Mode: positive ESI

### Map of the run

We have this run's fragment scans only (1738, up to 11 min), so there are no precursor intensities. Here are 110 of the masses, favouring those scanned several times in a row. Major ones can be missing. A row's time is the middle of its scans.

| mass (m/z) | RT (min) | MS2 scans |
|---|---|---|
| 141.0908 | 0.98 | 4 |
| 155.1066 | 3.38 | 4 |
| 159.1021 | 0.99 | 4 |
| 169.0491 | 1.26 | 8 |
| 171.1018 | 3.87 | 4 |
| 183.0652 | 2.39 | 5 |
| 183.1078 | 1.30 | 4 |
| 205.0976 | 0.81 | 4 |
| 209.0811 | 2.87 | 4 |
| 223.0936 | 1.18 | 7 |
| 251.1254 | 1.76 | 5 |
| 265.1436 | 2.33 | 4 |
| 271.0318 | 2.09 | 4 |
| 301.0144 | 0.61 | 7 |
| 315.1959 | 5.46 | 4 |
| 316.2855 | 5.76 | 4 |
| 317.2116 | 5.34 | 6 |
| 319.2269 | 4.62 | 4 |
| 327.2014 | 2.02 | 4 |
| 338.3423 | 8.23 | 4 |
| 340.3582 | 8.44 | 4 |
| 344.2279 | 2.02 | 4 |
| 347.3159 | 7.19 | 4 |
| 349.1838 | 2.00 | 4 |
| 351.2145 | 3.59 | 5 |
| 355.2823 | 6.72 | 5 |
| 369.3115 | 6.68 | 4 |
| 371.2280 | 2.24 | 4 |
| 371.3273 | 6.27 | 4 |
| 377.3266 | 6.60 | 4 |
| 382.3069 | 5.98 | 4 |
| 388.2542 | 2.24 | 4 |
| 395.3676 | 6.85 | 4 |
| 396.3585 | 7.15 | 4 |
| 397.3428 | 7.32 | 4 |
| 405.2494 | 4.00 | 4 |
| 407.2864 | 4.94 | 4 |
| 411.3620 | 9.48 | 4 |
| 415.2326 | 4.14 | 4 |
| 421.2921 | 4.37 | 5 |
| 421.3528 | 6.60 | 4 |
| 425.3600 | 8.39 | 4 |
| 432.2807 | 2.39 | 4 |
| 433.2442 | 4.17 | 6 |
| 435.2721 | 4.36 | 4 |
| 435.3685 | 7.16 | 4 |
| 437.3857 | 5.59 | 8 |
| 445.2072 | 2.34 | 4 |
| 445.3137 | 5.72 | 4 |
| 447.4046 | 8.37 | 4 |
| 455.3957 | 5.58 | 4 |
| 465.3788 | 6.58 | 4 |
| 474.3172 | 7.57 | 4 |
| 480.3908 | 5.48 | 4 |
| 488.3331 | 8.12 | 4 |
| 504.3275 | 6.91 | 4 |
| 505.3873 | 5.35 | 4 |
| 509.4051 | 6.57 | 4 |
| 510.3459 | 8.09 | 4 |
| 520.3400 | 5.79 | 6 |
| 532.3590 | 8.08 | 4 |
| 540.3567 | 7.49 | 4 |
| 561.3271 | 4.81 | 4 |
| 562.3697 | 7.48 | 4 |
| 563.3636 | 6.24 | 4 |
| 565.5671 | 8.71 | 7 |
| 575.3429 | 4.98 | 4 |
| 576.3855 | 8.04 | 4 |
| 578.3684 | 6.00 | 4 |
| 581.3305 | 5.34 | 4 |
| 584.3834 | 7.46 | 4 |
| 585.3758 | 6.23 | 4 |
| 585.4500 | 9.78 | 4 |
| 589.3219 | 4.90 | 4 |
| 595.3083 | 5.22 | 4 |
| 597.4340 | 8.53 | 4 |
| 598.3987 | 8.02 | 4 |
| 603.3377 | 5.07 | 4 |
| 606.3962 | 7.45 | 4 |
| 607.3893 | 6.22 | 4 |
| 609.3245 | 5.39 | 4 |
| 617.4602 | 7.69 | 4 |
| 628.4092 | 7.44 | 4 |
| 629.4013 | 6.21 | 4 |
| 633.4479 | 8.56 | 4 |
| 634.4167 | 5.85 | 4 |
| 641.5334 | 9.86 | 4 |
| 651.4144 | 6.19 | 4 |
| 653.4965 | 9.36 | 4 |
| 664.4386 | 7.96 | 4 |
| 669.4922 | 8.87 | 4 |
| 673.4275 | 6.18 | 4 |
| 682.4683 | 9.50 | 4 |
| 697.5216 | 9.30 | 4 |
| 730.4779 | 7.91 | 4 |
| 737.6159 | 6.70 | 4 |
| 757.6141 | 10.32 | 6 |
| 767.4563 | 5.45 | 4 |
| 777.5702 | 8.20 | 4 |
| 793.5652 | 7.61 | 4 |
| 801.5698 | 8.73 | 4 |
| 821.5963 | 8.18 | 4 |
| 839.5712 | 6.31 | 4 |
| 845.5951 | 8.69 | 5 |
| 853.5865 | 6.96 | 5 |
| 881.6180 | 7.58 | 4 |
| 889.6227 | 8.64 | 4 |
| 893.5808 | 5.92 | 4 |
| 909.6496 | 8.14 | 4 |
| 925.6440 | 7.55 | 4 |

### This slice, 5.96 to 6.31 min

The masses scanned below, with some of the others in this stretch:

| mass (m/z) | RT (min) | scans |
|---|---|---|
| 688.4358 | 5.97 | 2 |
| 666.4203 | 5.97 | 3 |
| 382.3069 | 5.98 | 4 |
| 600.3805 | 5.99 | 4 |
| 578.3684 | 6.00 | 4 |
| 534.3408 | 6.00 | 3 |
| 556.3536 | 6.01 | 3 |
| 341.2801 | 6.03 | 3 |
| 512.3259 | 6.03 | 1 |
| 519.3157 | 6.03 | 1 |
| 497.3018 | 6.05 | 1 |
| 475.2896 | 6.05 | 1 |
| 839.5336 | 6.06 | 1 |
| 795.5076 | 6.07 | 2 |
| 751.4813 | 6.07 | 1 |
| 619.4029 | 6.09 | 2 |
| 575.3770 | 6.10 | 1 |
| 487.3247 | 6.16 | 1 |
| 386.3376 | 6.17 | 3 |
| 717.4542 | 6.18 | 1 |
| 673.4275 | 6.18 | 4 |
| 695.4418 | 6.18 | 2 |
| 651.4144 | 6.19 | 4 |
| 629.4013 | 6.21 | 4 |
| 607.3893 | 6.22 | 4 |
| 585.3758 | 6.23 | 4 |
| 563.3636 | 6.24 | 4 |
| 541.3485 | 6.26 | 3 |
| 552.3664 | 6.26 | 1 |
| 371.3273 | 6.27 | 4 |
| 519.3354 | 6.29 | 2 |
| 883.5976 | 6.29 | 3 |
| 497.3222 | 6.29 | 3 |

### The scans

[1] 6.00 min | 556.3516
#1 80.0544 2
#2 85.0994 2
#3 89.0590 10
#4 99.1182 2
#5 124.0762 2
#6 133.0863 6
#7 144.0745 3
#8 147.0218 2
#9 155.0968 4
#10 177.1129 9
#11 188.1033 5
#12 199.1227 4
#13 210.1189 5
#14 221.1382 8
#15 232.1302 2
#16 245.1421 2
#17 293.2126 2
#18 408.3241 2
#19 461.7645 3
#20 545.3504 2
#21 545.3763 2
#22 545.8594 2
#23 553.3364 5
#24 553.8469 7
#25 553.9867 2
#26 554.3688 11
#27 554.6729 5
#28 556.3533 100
Fragments with one fitting formula: 133.0863 C6H13O3+, 124.0762 C7H10NO+, 89.0590 C4H9O2+. Commonly read as 133.0863 (polyethylene glycol unit), 89.0590 (polyethylene glycol unit), though other structures fit.

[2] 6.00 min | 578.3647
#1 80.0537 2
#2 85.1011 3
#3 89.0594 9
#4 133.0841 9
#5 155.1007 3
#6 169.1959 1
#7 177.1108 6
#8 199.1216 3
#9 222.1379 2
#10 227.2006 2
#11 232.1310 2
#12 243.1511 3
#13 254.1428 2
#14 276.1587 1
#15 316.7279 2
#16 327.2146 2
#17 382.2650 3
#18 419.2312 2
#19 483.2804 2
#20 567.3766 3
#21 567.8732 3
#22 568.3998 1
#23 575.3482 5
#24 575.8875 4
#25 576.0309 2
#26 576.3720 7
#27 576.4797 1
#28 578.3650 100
Fragments with one fitting formula: 89.0594 C4H9O2+, 85.1011 C6H13+. Commonly read as 89.0594 (polyethylene glycol unit), though other structures fit.

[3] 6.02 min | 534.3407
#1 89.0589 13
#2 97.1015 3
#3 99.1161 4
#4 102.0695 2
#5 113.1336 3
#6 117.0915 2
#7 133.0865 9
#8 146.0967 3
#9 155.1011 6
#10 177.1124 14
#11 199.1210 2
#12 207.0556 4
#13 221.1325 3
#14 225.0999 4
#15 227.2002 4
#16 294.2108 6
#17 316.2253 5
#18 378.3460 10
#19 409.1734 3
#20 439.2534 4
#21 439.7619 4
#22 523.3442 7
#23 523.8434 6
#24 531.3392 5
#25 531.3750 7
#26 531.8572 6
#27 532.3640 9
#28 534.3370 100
Fragments with one fitting formula: 146.0967 C10H12N+, 117.0915 C6H13O2+, 99.1161 C7H15+, 97.1015 C7H13+, 89.0589 C4H9O2+. Commonly read as 89.0589 (polyethylene glycol unit), though other structures fit.

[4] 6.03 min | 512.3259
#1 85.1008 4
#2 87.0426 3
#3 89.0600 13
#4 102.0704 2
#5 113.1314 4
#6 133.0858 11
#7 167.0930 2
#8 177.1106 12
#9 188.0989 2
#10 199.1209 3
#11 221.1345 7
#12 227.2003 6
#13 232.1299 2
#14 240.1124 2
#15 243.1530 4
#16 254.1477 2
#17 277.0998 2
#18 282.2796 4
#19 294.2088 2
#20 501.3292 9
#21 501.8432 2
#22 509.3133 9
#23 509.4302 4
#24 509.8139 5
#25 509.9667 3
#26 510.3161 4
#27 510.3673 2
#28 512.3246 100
Fragments with one fitting formula: 133.0858 C6H13O3+, 89.0600 C4H9O2+, 85.1008 C6H13+. Commonly read as 133.0858 (polyethylene glycol unit), 89.0600 (polyethylene glycol unit), though other structures fit.

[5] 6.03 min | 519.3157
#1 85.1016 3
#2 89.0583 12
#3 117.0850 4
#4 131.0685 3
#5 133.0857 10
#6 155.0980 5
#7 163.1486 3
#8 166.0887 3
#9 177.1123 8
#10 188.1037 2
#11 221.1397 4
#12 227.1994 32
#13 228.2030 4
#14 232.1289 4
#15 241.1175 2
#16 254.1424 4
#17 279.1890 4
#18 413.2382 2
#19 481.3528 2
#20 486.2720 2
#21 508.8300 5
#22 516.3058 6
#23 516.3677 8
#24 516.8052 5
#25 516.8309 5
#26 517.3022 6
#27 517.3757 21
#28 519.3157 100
Best ion formula, uncertain: C26H47O10+.

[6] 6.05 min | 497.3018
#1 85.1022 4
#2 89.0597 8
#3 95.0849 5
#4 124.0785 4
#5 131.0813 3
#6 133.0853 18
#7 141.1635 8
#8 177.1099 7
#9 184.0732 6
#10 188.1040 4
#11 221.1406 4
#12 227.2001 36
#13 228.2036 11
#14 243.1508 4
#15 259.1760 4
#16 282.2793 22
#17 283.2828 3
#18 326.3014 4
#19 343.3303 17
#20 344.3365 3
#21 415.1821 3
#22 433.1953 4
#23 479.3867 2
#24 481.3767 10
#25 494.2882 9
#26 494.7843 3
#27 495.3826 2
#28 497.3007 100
Fragments with one fitting formula: 141.1635 C10H21+, 131.0813 C5H11N2O2+, 95.0849 C7H11+, 89.0597 C4H9O2+. Commonly read as 89.0597 (polyethylene glycol unit), though other structures fit.

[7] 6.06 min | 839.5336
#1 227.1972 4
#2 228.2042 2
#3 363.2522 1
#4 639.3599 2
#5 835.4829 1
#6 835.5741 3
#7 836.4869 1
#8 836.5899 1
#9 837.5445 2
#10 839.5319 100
Best ion formula, uncertain: C40H80NaO16+. This ion alone may not settle the call.

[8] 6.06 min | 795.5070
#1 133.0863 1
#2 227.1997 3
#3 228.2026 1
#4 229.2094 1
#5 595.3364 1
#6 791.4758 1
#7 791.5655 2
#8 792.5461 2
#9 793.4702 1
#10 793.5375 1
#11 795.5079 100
Ion formula C38H76NaO15+; adduct and structure open. This ion alone may not settle the call.

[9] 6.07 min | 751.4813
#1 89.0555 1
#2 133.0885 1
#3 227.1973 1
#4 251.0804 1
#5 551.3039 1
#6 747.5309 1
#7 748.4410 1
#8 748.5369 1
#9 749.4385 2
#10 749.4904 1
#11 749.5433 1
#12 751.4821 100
Best ion formula, uncertain: C36H72NaO14+. This scan alone may not settle the call.

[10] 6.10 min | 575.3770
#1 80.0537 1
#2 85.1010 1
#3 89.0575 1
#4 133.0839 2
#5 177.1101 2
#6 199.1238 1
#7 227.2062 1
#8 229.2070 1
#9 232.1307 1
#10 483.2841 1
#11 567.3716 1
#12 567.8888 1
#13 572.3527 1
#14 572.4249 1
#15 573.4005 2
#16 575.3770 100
Best ion formula, uncertain: C28H56NaO10+. This scan alone may not settle the call.

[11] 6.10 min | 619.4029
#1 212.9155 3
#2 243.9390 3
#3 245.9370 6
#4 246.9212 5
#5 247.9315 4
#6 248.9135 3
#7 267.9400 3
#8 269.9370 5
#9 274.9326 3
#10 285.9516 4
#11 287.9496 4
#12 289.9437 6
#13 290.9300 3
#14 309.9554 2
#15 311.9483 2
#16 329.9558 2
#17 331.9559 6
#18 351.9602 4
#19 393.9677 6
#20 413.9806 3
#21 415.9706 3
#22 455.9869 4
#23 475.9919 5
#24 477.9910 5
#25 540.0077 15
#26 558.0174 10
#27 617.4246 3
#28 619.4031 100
Best ion formula, uncertain: C30H60NaO11+. This scan alone may not settle the call.

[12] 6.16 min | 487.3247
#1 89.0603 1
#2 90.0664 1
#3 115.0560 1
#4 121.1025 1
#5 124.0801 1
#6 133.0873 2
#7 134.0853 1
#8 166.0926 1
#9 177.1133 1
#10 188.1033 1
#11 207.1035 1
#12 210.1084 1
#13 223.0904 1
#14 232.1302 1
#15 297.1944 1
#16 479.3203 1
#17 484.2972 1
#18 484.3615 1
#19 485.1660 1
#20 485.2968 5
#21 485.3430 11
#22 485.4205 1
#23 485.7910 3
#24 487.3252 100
Best ion formula, uncertain: C24H48NaO8+. This ion alone may not settle the call.

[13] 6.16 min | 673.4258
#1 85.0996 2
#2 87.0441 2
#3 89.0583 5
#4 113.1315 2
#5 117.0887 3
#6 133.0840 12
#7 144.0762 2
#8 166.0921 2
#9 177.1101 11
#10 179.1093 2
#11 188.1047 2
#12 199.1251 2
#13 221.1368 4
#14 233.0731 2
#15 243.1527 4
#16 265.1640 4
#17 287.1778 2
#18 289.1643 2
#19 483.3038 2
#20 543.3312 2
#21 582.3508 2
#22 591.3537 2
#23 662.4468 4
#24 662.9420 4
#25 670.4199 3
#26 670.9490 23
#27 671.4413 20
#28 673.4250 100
Fragments with one fitting formula: 144.0762 C5H10N3O2+, 87.0441 C4H7O2+.

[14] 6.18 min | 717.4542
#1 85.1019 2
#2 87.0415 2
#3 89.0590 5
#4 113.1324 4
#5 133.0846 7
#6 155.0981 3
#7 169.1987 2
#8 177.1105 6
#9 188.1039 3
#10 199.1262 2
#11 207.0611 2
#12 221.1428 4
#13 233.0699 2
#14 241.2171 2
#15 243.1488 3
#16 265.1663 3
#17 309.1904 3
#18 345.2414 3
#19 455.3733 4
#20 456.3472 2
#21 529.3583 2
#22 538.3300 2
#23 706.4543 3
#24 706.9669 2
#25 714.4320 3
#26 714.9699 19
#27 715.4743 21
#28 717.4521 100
Fragments with one fitting formula: 113.1324 C8H17+, 89.0590 C4H9O2+. Commonly read as 89.0590 (polyethylene glycol unit), though other structures fit.

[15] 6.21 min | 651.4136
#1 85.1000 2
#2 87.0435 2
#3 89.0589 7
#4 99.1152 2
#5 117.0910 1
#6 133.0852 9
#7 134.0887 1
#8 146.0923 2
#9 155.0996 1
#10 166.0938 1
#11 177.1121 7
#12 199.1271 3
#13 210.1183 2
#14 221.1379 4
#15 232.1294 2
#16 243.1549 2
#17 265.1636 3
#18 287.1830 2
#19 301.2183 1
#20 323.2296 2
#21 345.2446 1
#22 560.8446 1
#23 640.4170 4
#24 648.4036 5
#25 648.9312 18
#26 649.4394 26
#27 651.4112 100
Fragments with one fitting formula: 146.0923 C5H12N3O2+, 117.0910 C6H13O2+, 89.0589 C4H9O2+, 87.0435 C4H7O2+. Commonly read as 89.0589 (polyethylene glycol unit), though other structures fit.

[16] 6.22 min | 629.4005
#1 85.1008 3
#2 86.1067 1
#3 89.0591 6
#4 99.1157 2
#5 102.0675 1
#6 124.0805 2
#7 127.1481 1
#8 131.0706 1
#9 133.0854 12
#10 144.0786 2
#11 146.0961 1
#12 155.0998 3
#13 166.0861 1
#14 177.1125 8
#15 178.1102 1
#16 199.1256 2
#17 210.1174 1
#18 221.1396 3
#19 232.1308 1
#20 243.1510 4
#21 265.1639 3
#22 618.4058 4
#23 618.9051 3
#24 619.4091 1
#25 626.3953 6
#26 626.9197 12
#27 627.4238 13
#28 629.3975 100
Fragments with one fitting formula: 146.0961 C10H12N+, 131.0706 C6H11O3+, 127.1481 C9H19+, 89.0591 C4H9O2+, 85.1008 C6H13+. Commonly read as 89.0591 (polyethylene glycol unit), though other structures fit.

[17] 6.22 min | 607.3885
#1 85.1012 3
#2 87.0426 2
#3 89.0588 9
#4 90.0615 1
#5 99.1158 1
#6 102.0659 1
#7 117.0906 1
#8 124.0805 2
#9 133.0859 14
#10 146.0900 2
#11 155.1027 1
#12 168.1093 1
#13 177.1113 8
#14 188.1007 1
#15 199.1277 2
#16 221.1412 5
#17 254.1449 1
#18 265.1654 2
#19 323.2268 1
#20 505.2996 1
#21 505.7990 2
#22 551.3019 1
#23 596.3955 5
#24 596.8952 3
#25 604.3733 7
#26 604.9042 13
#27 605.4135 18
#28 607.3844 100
Fragments with one fitting formula: 133.0859 C6H13O3+, 117.0906 C6H13O2+, 102.0659 C3H8N3O+, 89.0588 C4H9O2+, 85.1012 C6H13+. Commonly read as 133.0859 (polyethylene glycol unit), 89.0588 (polyethylene glycol unit), though other structures fit.

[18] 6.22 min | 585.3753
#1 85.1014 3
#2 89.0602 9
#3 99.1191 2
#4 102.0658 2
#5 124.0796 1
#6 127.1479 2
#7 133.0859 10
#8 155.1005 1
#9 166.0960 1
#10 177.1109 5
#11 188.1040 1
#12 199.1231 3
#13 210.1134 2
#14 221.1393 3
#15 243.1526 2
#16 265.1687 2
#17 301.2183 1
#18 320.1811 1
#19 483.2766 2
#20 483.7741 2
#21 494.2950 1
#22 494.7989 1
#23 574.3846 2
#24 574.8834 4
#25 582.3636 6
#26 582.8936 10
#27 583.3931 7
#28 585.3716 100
Fragments with one fitting formula: 133.0859 C6H13O3+, 127.1479 C9H19+, 102.0658 C3H8N3O+, 89.0602 C4H9O2+, 85.1014 C6H13+. Commonly read as 133.0859 (polyethylene glycol unit), 89.0602 (polyethylene glycol unit), though other structures fit.

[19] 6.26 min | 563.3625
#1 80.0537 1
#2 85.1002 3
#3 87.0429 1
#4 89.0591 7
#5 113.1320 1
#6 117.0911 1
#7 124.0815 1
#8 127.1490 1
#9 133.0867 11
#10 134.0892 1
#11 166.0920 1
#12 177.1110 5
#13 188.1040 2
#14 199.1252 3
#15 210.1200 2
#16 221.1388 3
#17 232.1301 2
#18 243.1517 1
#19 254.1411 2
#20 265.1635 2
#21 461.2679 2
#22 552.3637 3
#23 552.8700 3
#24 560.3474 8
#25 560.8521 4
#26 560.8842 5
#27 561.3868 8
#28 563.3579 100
Fragments with one fitting formula: 117.0911 C6H13O2+, 113.1320 C8H17+, 89.0591 C4H9O2+. Commonly read as 89.0591 (polyethylene glycol unit), though other structures fit.

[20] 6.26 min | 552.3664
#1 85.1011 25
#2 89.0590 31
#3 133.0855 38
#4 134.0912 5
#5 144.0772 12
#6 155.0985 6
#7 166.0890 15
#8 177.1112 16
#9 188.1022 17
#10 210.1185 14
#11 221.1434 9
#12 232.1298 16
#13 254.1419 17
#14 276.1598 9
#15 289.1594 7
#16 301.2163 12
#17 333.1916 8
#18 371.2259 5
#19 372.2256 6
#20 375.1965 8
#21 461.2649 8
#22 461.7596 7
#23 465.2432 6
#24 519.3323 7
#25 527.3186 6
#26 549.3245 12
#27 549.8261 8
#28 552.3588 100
Fragments with one fitting formula: 133.0855 C6H13O3+, 89.0590 C4H9O2+, 85.1011 C6H13+. Commonly read as 133.0855 (polyethylene glycol unit), 89.0590 (polyethylene glycol unit), though other structures fit.

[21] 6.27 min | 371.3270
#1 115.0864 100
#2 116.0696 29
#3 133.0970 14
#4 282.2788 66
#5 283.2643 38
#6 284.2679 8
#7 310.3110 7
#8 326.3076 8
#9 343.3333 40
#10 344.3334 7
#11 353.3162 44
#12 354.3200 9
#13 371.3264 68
Best ion formula, uncertain: C21H43N2O3+. This scan alone may not settle the call.
Peaks:
371.3264 C21H43N2O3+ precursor
353.3162 C21H41N2O2+
310.3110 C20H40NO+
282.2788 C18H36NO+
133.0970 C5H13N2O2+
116.0696 C5H10NO2+
115.0864 C5H11N2O+

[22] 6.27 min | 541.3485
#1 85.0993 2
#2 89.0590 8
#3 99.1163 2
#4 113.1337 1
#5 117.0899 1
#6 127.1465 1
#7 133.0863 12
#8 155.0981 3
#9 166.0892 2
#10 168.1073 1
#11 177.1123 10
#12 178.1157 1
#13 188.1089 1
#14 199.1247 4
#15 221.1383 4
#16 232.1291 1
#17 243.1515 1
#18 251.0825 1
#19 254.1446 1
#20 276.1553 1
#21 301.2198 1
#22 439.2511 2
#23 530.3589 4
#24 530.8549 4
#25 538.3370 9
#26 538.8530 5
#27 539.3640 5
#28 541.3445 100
Fragments with one fitting formula: 133.0863 C6H13O3+, 99.1163 C7H15+, 89.0590 C4H9O2+. Commonly read as 133.0863 (polyethylene glycol unit), 89.0590 (polyethylene glycol unit), though other structures fit.

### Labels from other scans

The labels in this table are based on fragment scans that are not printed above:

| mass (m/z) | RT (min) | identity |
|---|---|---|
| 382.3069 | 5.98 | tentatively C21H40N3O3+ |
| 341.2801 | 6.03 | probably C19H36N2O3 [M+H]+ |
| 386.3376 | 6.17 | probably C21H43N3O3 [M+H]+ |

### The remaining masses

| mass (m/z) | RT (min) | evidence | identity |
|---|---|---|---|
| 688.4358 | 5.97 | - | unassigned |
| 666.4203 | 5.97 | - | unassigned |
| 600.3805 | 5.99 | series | probably an ethoxylated polymer, in a series 44.026 Da apart in neutral mass |
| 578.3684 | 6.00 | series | probably an ethoxylated polymer, in a series 44.026 Da apart in neutral mass |
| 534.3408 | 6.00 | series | probably an ethoxylated polymer, in a series 44.026 Da apart in neutral mass |
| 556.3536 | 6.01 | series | probably an ethoxylated polymer, in a series 44.026 Da apart in neutral mass |
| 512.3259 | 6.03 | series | probably an ethoxylated polymer, in a series 44.026 Da apart in neutral mass |
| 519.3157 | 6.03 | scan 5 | tentatively C26H47O10+ |
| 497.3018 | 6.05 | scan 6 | unassigned |
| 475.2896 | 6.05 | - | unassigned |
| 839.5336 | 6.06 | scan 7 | tentatively C40H80NaO16+ |
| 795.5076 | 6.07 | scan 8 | probably C38H76NaO15+ |
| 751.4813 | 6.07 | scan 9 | tentatively C36H72NaO14+ |
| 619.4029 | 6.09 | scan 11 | tentatively C30H60NaO11+ |
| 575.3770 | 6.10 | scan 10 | tentatively C28H56NaO10+ |
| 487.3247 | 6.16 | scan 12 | tentatively C24H48NaO8+ |
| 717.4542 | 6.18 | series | probably an ethoxylated polymer, in a series 44.026 Da apart in neutral mass |
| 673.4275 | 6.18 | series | probably an ethoxylated polymer, in a series 44.026 Da apart in neutral mass |
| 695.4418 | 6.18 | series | probably an ethoxylated polymer, in a series 44.026 Da apart in neutral mass |
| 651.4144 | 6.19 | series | probably an ethoxylated polymer, in a series 44.026 Da apart in neutral mass |
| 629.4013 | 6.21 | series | probably an ethoxylated polymer, in a series 44.026 Da apart in neutral mass |
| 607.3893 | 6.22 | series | probably an ethoxylated polymer, in a series 44.026 Da apart in neutral mass |
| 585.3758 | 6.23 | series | probably an ethoxylated polymer, in a series 44.026 Da apart in neutral mass |
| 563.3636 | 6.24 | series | probably an ethoxylated polymer, in a series 44.026 Da apart in neutral mass |
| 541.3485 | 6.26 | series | probably an ethoxylated polymer, in a series 44.026 Da apart in neutral mass |
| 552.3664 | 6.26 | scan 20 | unassigned |
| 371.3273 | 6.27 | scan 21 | tentatively C21H43N2O3+ |
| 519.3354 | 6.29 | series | probably an ethoxylated polymer, in a series 44.026 Da apart in neutral mass |
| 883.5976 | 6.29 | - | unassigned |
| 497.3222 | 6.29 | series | probably an ethoxylated polymer, in a series 44.026 Da apart in neutral mass |